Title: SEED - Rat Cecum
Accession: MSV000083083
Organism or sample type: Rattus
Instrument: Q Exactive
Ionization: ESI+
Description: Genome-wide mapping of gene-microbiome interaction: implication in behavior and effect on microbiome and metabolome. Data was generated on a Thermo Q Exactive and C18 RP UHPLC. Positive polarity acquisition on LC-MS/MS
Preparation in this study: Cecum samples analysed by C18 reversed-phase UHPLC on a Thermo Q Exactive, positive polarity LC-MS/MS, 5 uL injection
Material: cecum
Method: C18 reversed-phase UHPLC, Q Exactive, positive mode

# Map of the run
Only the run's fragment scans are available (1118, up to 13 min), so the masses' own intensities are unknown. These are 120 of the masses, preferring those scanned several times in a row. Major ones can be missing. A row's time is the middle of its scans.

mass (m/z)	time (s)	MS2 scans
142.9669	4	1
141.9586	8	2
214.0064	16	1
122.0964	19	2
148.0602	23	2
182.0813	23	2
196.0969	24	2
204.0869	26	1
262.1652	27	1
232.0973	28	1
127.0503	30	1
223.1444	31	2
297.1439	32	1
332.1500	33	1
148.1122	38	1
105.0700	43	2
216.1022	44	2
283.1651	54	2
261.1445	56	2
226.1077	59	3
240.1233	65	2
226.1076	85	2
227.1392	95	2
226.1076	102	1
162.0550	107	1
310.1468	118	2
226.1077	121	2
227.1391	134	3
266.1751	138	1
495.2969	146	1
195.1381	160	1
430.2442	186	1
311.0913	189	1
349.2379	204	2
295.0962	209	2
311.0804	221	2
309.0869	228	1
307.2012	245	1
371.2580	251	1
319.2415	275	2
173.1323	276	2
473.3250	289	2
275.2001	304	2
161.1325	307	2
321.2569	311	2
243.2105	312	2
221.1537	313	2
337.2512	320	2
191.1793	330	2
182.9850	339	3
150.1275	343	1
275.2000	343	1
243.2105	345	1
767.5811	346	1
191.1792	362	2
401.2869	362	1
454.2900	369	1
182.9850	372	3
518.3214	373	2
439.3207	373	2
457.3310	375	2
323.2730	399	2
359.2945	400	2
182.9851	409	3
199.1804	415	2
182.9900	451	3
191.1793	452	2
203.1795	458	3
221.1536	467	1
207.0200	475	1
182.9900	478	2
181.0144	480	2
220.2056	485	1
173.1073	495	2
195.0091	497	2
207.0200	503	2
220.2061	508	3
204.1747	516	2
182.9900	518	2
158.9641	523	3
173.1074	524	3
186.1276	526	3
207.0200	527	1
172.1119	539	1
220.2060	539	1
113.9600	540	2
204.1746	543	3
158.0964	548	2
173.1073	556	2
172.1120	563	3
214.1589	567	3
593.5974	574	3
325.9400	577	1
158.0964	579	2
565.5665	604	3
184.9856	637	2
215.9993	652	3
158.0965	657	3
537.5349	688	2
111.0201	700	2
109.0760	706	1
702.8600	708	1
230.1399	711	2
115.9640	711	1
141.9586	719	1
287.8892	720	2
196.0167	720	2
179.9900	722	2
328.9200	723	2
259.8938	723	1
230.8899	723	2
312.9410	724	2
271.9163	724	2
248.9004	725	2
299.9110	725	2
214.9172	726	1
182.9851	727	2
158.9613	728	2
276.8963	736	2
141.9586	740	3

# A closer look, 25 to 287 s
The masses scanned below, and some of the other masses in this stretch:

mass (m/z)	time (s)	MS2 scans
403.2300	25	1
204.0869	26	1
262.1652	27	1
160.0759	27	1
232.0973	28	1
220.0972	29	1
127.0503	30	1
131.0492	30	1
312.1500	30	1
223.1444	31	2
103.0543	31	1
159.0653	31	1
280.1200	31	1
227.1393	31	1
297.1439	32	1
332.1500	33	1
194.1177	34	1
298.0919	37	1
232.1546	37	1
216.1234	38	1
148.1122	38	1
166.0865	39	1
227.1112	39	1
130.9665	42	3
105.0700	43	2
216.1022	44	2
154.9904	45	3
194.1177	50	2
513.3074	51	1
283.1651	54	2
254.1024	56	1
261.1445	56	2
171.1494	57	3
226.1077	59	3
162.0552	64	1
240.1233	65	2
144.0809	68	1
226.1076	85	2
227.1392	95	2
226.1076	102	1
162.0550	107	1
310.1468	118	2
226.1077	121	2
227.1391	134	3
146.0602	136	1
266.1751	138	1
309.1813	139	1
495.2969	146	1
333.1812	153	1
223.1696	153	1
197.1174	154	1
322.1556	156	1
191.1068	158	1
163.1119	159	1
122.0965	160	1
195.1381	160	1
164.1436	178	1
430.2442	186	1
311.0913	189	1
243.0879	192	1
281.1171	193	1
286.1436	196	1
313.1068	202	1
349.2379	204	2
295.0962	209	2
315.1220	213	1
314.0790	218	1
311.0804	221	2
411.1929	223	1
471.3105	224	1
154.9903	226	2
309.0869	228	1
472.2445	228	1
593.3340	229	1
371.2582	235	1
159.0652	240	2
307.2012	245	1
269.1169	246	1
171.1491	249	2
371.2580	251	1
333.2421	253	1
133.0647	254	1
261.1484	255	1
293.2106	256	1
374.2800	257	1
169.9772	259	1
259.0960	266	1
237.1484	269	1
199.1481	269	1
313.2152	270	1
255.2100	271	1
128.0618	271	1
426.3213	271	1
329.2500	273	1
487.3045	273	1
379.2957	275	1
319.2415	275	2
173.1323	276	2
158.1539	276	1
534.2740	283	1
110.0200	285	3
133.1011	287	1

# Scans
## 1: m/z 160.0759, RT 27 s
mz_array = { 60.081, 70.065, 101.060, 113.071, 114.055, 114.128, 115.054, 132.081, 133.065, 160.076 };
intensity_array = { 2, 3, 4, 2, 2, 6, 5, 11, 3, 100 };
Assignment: C10H10NO+; most likely C10H9NO as [M+H]+. No structure assigned.

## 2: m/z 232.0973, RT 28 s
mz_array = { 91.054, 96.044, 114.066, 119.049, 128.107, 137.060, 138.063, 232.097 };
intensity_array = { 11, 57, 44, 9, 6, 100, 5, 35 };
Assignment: Best ion formula, uncertain: C13H14NO3+. (p = 0.58).
Fragment ions:
- 91.054 C7H7+ (C6H7NO3 lost)
- 96.044 C5H6NO+ (C8H8O2 lost)
- 119.049 C8H7O+ (C5H7NO2 lost)
- 137.060 C8H9O2+ (C5H5NO lost)
- 232.097 C13H14NO3+ (precursor)
Structure candidates for C13H14NO3 [M]+, most likely first:
- 0.18 Oc1ccc[n+](CCc2ccc(O)c(O)c2)c1 (in silico)
- 0.82 other

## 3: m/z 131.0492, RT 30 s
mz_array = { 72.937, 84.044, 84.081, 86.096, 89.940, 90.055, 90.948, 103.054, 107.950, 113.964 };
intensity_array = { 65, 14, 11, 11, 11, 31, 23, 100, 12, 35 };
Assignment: Losses from the precursor: CO to 103.054. By mass alone: 103.054 C8H7+, 84.081 C5H10N+.

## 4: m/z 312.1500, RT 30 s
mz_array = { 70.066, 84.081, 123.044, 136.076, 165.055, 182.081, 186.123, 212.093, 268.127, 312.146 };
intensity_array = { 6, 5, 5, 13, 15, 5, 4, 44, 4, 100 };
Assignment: By mass alone: 84.081 C5H10N+, 70.066 C4H8N+.

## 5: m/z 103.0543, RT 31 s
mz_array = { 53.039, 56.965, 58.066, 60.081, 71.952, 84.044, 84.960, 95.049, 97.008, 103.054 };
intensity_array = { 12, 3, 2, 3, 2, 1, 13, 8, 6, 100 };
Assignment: Composition C8H7+; not identified further. This scan alone may not settle the call.

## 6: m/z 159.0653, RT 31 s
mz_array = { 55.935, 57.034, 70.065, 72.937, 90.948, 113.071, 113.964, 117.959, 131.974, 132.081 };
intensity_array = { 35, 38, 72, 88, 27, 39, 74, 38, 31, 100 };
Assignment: Reads as inorganic or metal-containing ion. This scan alone may not settle the call. (p = 0.78)

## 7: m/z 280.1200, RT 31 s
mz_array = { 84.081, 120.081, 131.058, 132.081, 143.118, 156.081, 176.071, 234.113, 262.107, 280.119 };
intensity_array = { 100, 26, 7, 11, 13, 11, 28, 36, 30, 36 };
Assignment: Best ion formula, uncertain: C14H18NO5+. (p = 0.73).
Fragment ions:
- 84.081 C5H10N+ (C9H8O5 lost)
- 120.081 C8H10N+ (C6H8O5 lost)
- 132.081 C9H10N+ (C5H8O5 lost)
- 156.081 C11H10N+ (C3H8O5 lost)
- 176.071 C10H10NO2+ (C4H8O3 lost)
- 234.113 C13H16NO3+ (CH2O2 lost)
- 262.107 C14H16NO4+ (H2O lost)
- 280.119 C14H18NO5+ (precursor)

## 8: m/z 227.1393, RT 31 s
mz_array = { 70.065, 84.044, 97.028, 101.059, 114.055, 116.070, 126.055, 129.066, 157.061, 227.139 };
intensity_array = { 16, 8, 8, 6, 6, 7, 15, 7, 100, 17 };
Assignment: Likely pentobarbital, CCCC(C)C1(CC)C(=O)NC(=O)NC1=O (C11H18N2O3, [M+H]+). (p = 0.88).
Fragment ions:
- 70.065 C4H8N+ (C7H11NO3 lost)
- 84.044 C4H6NO+ (C7H13NO2 lost)
- 97.028 C5H5O2+ (C6H14N2O lost)
- 101.059 C5H9O2+ (C6H10N2O lost)
- 114.055 C5H8NO2+ (C6H11NO lost)
- 116.070 C5H10NO2+ (C6H9NO lost)
- 126.055 C6H8NO2+ (C5H11NO lost)
- 129.066 C5H9N2O2+ (C6H10O lost)
- 157.061 C6H9N2O3+ (C5H10 lost)
- 227.139 C11H19N2O3+ (precursor)
Structure candidates for C11H18N2O3 [M+H]+, most likely first:
- 0.88 pentobarbital, CCCC(C)C1(CC)C(=O)NC(=O)NC1=O
- 0.12 other

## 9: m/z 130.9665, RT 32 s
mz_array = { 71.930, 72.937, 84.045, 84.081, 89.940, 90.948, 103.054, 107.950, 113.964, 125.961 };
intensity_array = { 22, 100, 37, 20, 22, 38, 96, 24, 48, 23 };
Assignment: Probably not a sample metabolite as such: iron adduct ion, FeC2H5NO2+. (p = 0.97)

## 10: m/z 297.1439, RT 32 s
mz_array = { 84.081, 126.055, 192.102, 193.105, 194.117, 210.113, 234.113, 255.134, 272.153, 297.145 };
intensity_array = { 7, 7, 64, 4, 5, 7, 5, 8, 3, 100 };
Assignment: Composition C14H21N2O5+; not identified further. This scan alone may not settle the call. (p = 0.95).
Fragment ions:
- 84.081 C5H10N+
- 126.055 C6H8NO2+ (C8H13NO3 lost)
- 192.102 C11H14NO2+ (C3H7NO3 lost)
- 194.117 C11H16NO2+ (C3H5NO3 lost)
- 210.113 C11H16NO3+ (C3H5NO2 lost)
- 234.113 C13H16NO3+ (CH5NO2 lost)
- 255.134 C12H19N2O4+ (C2H2O lost)
- 297.145 C14H21N2O5+ (precursor)
Structure candidates for C14H20N2O5 [M+H]+, most likely first:
- 0.10 CC(=O)NC(CCCCn1cc(O)c(=O)cc1C)C(=O)O (in silico)
- 0.04 CC(=O)NC(CCCCn1ccc(=O)c(O)c1C)C(=O)O (in silico)
- 0.04 CC(=O)NC(CCCCNCC(=O)c1ccco1)C(=O)O (in silico)
- 0.82 other

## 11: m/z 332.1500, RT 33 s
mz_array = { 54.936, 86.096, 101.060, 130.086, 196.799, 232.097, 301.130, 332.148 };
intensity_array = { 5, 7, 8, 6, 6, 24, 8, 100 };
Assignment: C18H22NO5+; most likely C18H21NO5 as [M+H]+. No structure assigned. (p = 0.79).
Fragment ions:
- 86.096 C5H12N+
- 101.060 C5H9O2+
- 130.086 C6H12NO2+
- 232.097 C13H14NO3+ (C5H8O2 lost)
- 301.130 C17H19NO4+•
- 332.148 C18H22NO5+ (precursor)

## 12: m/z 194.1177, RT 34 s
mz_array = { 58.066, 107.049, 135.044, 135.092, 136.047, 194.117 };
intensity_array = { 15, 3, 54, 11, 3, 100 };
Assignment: Tentatively (4-carboxyphenyl)methyl-trimethylazanium, C[N+](C)(C)Cc1ccc(C(=O)O)cc1 (C11H16NO2, [M]+). (p = 0.56).
Fragment ions:
- 58.066 C3H8N+ (C8H8O2 lost)
- 107.049 C7H7O+ (C4H9NO lost)
- 135.044 C8H7O2+ (C3H9N lost)
- 194.117 C11H16NO2+ (precursor)
Structure candidates for C11H16NO2 [M]+, most likely first:
- 0.56 (4-carboxyphenyl)methyl-trimethylazanium, C[N+](C)(C)Cc1ccc(C(=O)O)cc1
- 0.06 (3-carboxyphenyl)methyl-trimethylazanium, C[N+](C)(C)Cc1cccc(C(=O)O)c1
- 0.38 other

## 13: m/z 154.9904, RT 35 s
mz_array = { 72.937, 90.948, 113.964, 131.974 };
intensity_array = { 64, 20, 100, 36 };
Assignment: Reads as inorganic or metal-containing ion. (p = 0.80)

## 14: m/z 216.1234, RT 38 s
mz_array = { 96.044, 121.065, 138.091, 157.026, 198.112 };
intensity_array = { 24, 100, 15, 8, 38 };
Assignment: C10H18NO4+; most likely C10H17NO4 as [M+H]+. No structure assigned. (p = 0.86).
Fragment ions:
- 96.044 C5H6NO+ (C5H12O3 lost)
- 121.065 C8H9O+
- 138.091 C8H12NO+ (C2H6O3 lost)
- 198.112 C10H16NO3+ (H2O lost)

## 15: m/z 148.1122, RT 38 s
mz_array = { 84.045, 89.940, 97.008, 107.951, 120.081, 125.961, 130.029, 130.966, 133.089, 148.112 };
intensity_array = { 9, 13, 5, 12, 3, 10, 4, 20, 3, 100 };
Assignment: Best ion formula, uncertain: C10H14N+. The call may need more than this one scan.

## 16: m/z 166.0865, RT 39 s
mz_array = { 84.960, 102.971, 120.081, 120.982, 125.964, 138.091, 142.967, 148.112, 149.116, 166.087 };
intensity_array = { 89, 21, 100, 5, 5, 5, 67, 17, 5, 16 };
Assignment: Likely Phenylalanine, NC(Cc1ccccc1)C(=O)O (C9H11NO2, [M+H]+). Much of the strong signal is not assigned to this ion.

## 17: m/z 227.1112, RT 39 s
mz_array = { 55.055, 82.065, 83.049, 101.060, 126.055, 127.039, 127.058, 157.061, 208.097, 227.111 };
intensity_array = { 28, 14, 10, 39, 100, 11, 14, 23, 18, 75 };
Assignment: C11H16NO4+; most likely C11H15NO4 as [M+H]+. No structure assigned. The selected precursor is its M+1 isotope peak. (p = 0.82)

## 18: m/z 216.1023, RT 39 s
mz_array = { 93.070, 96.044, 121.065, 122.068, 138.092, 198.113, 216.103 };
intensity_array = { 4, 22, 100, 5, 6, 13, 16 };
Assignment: C13H14NO2+; most likely C13H13NO2 as [M+H]+. No structure assigned. (p = 0.80).
Fragment ions:
- 93.070 C7H9+ (C6H5NO2 lost)
- 96.044 C5H6NO+ (C8H8O lost)
- 121.065 C8H9O+ (C5H5NO lost)
- 216.103 C13H14NO2+ (precursor)

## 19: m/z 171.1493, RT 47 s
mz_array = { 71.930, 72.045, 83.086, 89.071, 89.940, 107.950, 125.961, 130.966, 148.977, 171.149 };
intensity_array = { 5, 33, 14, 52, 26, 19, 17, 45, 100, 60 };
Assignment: Best ion formula, uncertain: C9H19N2O+. Much of the strong signal is not assigned to this ion.

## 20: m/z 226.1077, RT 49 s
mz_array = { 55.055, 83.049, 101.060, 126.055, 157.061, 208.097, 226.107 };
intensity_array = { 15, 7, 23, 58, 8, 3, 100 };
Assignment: Best ion formula, uncertain: C11H16NO4+. (p = 0.63).
Fragment ions:
- 55.055 C4H7+ (C7H9NO4 lost)
- 83.049 C5H7O+ (C6H9NO3 lost)
- 101.060 C5H9O2+ (C6H7NO2 lost)
- 126.055 C6H8NO2+ (C5H8O2 lost)
- 208.097 C11H14NO3+ (H2O lost)
- 226.107 C11H16NO4+ (precursor)
Structure candidates for C11H15NO4 [M+H]+, most likely first:
- 0.35 5-(3-hydroxy-2-methyl-4-oxo-1-pyridinyl)pentanoic acid, Cc1c(O)c(=O)ccn1CCCCC(=O)O
- 0.65 other

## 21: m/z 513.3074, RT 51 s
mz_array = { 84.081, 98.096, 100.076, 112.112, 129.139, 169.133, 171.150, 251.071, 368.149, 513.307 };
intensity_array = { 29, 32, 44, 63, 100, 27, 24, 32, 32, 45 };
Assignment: By mass alone: 169.133 C9H17N2O+, 129.139 C7H17N2+, 112.112 C7H14N+, 100.076 C5H10NO+, 98.096 C6H12N+, 84.081 C5H10N+. Tentative formulas, best first: C28H41N4O5+ 0.09.

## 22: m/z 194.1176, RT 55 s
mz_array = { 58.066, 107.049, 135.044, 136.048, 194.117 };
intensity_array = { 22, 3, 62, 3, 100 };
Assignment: Tentatively (4-carboxyphenyl)methyl-trimethylazanium, C[N+](C)(C)Cc1ccc(C(=O)O)cc1 (C11H16NO2, [M]+). (p = 0.58).
Fragment ions:
- 58.066 C3H8N+ (C8H8O2 lost)
- 107.049 C7H7O+ (C4H9NO lost)
- 135.044 C8H7O2+ (C3H9N lost)
- 194.117 C11H16NO2+ (precursor)
Structure candidates for C11H16NO2 [M]+, most likely first:
- 0.58 (4-carboxyphenyl)methyl-trimethylazanium, C[N+](C)(C)Cc1ccc(C(=O)O)cc1
- 0.06 (3-carboxyphenyl)methyl-trimethylazanium, C[N+](C)(C)Cc1cccc(C(=O)O)c1
- 0.36 other

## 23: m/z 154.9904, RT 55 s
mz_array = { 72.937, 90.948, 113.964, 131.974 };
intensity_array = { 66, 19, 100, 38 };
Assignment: Reads as inorganic or metal-containing ion. (p = 0.80)

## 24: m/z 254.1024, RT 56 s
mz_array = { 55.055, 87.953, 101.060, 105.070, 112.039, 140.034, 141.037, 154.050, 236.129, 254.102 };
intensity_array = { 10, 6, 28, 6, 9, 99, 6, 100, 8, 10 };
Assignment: C12H16NO5+; most likely C12H15NO5 as [M+H]+. No structure assigned. (p = 0.80).
Fragment ions:
- 55.055 C4H7+ (C8H9NO5 lost)
- 101.060 C5H9O2+ (C7H7NO3 lost)
- 105.070 C8H9+ (C4H7NO5 lost)
- 112.039 C5H6NO2+ (C7H10O3 lost)
- 140.034 C6H6NO3+ (C6H10O2 lost)
- 154.050 C7H8NO3+ (C5H8O2 lost)
- 254.102 C12H16NO5+ (precursor)

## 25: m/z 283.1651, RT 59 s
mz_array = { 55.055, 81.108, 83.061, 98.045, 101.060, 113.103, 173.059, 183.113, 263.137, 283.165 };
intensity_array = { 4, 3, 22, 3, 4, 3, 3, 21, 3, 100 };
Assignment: Best ion formula, uncertain: C14H23N2O4+. (p = 0.62).
Fragment ions:
- 55.055 C4H7+
- 83.061 C4H7N2+
- 101.060 C5H9O2+ (C9H14N2O2 lost)
- 173.059 C11H9O2+
- 183.113 C9H15N2O2+ (C5H8O2 lost)
- 283.165 C14H23N2O4+ (precursor)
Structure candidates for C14H23N2O4 [M]+, most likely first:
- 0.16 Cc1n(CCCCC(=O)O)cc[n+]1CCCCC(=O)O (in silico)
- 0.84 other

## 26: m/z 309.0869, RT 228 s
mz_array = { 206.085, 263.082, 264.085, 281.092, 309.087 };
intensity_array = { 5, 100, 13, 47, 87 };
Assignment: Likely Flazin, O=C(O)c1cc2c([nH]c3ccccc32)c(-c2ccc(CO)o2)n1 (C17H12N2O4, [M+H]+). (p = 0.75).
Fragment ions:
- 263.082 C16H11N2O2+ (CH2O2 lost)
- 281.092 C16H13N2O3+ (CO lost)
- 309.087 C17H13N2O4+ (precursor)
Structure candidates for C17H12N2O4 [M+H]+, most likely first:
- 0.75 Flazin, O=C(O)c1cc2c([nH]c3ccccc32)c(-c2ccc(CO)o2)n1
- 0.25 other

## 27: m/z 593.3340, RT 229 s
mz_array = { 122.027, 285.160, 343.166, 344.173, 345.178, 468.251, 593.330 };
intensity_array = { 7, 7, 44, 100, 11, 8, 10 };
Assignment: C33H45N4O6+; most likely C33H44N4O6 as [M+H]+. No structure assigned. (p = 0.74).
Fragment ions:
- 285.160 C17H21N2O2+
- 343.166 C19H23N2O4+
- 344.173 C19H24N2O4+•
- 593.330 C33H45N4O6+ (precursor)
Structure candidates for C33H44N4O6 [M+H]+, most likely first:
- 0.16 CCC1=C(C)C(Cc2[nH]c(C=C3N=C(CC4NC(=O)C(C)C4CC)C(C)=C3CCC(=O)O)c(CCC(=O)O)c2C)NC1=O (in silico)
- 0.84 other

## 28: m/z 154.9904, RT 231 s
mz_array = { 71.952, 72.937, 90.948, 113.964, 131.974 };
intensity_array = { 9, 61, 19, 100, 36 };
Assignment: Reads as inorganic or metal-containing ion. (p = 0.80)

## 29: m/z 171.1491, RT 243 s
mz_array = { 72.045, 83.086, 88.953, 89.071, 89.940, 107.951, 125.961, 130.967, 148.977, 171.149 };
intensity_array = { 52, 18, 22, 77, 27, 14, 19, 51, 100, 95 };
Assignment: Best ion formula, uncertain: C9H19N2O+.

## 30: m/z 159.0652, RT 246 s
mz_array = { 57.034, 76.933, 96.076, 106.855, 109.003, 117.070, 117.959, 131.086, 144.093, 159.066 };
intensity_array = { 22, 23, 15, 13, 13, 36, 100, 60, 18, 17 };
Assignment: Best ion formula, uncertain: C7H11O4+. This scan alone may not settle the call.

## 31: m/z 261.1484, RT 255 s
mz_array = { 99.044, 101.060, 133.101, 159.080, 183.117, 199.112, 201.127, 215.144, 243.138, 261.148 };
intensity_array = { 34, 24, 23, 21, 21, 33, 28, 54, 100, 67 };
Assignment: C16H21O3+; most likely C16H20O3 as [M+H]+. No structure assigned. (p = 0.80).
Fragment ions:
- 99.044 C5H7O2+ (C11H14O lost)
- 101.060 C5H9O2+ (C11H12O lost)
- 133.101 C10H13+ (C6H8O3 lost)
- 159.080 C11H11O+ (C5H10O2 lost)
- 183.117 C14H15+ (C2H6O3 lost)
- 199.112 C14H15O+ (C2H6O2 lost)
- 201.127 C14H17O+ (C2H4O2 lost)
- 215.144 C15H19O+ (CH2O2 lost)
- 243.138 C16H19O2+ (H2O lost)
- 261.148 C16H21O3+ (precursor)
Structure candidates, most likely first:
- 0.07 CC(O)C=CC1C=CC(=O)C1=CCCCCCC(=O)O as [M+H-H2O]+
- 0.05 CC=CCC1C=CC(=O)C1=CCC1CCCC(=O)O1 as [M+H]+
- 0.88 other

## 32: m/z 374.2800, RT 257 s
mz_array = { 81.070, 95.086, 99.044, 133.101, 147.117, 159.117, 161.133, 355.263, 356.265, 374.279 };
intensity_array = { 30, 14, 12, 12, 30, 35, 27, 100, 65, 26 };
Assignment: By mass alone: 161.133 C12H17+, 159.117 C12H15+, 147.117 C11H15+, 133.101 C10H13+, 99.044 C5H7O2+, 95.086 C7H11+, 81.070 C6H9+.

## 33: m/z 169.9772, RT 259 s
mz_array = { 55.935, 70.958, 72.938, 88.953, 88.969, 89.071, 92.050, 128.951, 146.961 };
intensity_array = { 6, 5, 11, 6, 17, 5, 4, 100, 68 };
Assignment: Reads as inorganic or metal-containing ion. (p = 0.80)

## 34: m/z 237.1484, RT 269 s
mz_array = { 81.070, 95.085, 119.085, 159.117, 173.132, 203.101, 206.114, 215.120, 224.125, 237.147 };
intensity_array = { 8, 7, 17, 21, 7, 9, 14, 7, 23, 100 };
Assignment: Composition C14H21O3+; not identified further. (p = 0.98).
Fragment ions:
- 81.070 C6H9+ (C8H12O3 lost)
- 95.085 C7H11+ (C7H10O3 lost)
- 119.085 C9H11+ (C5H10O3 lost)
- 159.117 C12H15+ (C2H6O3 lost)
- 173.132 C13H17+ (CH2O2 + H2O lost)
- 237.147 C14H21O3+ (precursor)

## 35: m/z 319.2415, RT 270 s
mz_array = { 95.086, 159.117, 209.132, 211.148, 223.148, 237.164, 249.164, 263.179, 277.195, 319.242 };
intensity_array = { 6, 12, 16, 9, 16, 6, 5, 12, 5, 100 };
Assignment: Best ion formula, uncertain: C24H31+. (p = 0.77).
Fragment ions:
- 95.086 C7H11+
- 159.117 C12H15+ (C12H16 lost)
- 209.132 C16H17+ (C8H14 lost)
- 211.148 C16H19+ (C8H12 lost)
- 223.148 C17H19+ (C7H12 lost)
- 237.164 C18H21+ (C6H10 lost)
- 249.164 C19H21+ (C5H10 lost)
- 263.179 C20H23+ (C4H8 lost)
- 277.195 C21H25+ (C3H6 lost)
- 319.242 C24H31+ (precursor)

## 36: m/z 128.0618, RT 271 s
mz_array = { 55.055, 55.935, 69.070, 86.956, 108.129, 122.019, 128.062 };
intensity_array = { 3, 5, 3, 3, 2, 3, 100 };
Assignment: Reads as inorganic or metal-containing ion. This scan alone may not settle the call. (p = 0.54)

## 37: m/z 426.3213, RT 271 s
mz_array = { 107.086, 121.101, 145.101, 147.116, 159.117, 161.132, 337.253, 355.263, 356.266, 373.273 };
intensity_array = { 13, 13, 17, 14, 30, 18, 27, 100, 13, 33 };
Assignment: Likely Muricholic acid, CC(CCC(=O)O)C1CCC2C3C(O)C(O)C4CC(O)CCC4(C)C3CCC12C (C24H40O5, [M+NH4]+). (p = 0.73). Likely class: Steroids and steroid derivatives.
Fragment ions:
- 107.086 C8H11+
- 121.101 C9H13+
- 145.101 C11H13+
- 147.116 C11H15+
- 159.117 C12H15+
- 161.132 C12H17+
- 337.253 C24H33O+
- 355.263 C24H35O2+
- 373.273 C24H37O3+ (2 H2O + NH3 lost)
Structure candidates for C24H40O5 [M+NH4]+, most likely first:
- 0.73 Muricholic acid, CC(CCC(=O)O)C1CCC2C3C(O)C(O)C4CC(O)CCC4(C)C3CCC12C
- 0.05 CC(CCC(=O)O)C1CCC2C3C(O)CC4CC(O)CCC4(C)C3C(O)CC12C
- 0.22 other

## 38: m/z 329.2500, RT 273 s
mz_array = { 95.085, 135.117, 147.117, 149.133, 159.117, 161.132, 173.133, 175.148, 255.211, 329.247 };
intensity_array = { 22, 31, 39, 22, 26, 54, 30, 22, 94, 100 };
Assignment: By mass alone: 95.085 C7H11+.

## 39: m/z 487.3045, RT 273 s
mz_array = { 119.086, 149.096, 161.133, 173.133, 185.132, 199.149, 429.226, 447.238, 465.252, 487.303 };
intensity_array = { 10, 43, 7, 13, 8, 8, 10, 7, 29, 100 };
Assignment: Composition C29H43O6+; not identified further. This scan alone may not settle the call. (p = 0.97).
Fragment ions:
- 119.086 C9H11+
- 149.096 C10H13O+
- 161.133 C12H17+
- 173.133 C13H17+
- 185.132 C14H17+
- 199.149 C15H19+
- 487.303 C29H43O6+ (precursor)

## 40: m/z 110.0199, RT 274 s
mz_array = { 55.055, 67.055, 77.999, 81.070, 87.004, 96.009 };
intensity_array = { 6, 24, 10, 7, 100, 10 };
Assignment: Reads as inorganic or metal-containing ion. This scan alone may not settle the call. (p = 0.90)

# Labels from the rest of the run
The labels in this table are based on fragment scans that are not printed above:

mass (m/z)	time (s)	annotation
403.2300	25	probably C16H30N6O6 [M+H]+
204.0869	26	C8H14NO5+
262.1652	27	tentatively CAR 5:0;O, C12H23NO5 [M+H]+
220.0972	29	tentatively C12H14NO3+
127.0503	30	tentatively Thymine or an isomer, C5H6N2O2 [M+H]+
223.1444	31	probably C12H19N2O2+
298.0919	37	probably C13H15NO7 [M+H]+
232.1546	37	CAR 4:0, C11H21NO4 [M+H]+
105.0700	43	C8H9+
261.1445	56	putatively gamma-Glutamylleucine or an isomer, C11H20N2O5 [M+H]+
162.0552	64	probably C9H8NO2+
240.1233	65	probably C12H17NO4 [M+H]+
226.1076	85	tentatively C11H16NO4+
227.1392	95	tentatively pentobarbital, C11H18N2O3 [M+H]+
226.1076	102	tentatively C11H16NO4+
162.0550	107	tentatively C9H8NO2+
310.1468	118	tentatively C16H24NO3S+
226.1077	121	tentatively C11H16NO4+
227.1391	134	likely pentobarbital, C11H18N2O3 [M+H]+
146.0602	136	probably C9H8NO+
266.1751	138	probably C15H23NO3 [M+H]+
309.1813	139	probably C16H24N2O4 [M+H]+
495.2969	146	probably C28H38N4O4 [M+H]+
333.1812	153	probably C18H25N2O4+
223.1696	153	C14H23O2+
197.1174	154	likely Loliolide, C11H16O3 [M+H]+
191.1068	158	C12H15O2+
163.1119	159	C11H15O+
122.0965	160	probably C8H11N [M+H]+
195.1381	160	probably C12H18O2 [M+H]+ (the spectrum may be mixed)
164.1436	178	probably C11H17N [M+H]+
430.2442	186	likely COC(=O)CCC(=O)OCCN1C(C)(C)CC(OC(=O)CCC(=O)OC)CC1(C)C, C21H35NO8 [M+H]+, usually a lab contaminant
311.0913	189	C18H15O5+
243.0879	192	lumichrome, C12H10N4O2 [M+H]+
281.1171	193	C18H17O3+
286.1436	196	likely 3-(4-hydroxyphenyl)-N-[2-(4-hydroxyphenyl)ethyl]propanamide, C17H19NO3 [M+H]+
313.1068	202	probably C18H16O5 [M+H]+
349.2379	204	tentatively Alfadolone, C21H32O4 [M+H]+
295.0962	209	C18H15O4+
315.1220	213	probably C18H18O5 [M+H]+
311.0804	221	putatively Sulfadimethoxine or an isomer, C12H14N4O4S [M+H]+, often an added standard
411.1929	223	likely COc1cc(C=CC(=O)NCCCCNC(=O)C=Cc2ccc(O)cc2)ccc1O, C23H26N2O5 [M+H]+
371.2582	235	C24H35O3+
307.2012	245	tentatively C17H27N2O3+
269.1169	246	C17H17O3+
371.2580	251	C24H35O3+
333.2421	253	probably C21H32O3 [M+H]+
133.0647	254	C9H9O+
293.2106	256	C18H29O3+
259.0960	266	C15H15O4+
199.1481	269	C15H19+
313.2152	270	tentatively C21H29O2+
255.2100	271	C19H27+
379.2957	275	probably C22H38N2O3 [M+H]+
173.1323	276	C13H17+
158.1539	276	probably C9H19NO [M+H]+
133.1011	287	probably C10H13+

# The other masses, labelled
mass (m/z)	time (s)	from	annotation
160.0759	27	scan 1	probably C10H9NO [M+H]+
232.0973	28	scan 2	tentatively C13H14NO3+
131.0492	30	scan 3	unlabelled
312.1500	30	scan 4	unlabelled
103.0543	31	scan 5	probably C8H7+
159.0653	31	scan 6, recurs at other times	probably an inorganic or metal-containing ion (perhaps background, or a peak's tail)
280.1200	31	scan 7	tentatively C14H18NO5+
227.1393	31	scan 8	likely pentobarbital, C11H18N2O3 [M+H]+
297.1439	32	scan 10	probably C14H21N2O5+
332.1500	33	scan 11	probably C18H21NO5 [M+H]+
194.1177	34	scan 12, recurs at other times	tentatively (4-carboxyphenyl)methyl-trimethylazanium, C11H16NO2 [M]+, usually a lab contaminant (perhaps background, or a peak's tail)
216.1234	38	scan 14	probably C10H17NO4 [M+H]+
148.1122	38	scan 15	tentatively C10H14N+
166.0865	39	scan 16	likely Phenylalanine, C9H11NO2 [M+H]+ (the spectrum may be mixed)
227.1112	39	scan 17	perhaps an isotope peak of C11H16NO4+
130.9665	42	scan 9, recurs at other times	probably an iron adduct ion (perhaps background, or a peak's tail)
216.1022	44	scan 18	probably C13H13NO2 [M+H]+
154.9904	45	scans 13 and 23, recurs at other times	probably an inorganic or metal-containing ion (perhaps background, or a peak's tail)
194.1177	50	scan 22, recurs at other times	tentatively (4-carboxyphenyl)methyl-trimethylazanium, C11H16NO2 [M]+, usually a lab contaminant (perhaps background, or a peak's tail)
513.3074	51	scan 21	unlabelled
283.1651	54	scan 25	tentatively C14H23N2O4+
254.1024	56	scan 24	probably C12H15NO5 [M+H]+
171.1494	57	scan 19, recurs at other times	tentatively C9H19N2O+ (the spectrum may be mixed) (perhaps background, or a peak's tail)
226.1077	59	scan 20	tentatively C11H16NO4+
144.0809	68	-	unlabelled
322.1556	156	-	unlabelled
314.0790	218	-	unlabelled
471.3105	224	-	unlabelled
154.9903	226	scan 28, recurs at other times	probably an inorganic or metal-containing ion (perhaps background, or a peak's tail)
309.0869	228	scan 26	likely Flazin, C17H12N2O4 [M+H]+
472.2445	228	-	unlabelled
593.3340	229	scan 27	probably C33H44N4O6 [M+H]+
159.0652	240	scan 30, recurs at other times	tentatively C7H11O4+ (perhaps background, or a peak's tail)
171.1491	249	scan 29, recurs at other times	tentatively C9H19N2O+ (perhaps background, or a peak's tail)
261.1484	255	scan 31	probably C16H20O3 [M+H]+
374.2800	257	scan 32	unlabelled
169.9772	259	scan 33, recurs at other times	probably an inorganic or metal-containing ion (perhaps background, or a peak's tail)
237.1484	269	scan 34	C14H21O3+
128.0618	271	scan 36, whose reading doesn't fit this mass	unlabelled
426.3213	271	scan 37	likely Muricholic acid, C24H40O5 [M+NH4]+
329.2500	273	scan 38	unlabelled
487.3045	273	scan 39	probably C29H43O6+
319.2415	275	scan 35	tentatively C24H31+
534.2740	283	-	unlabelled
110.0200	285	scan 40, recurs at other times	probably an inorganic or metal-containing ion (perhaps background, or a peak's tail)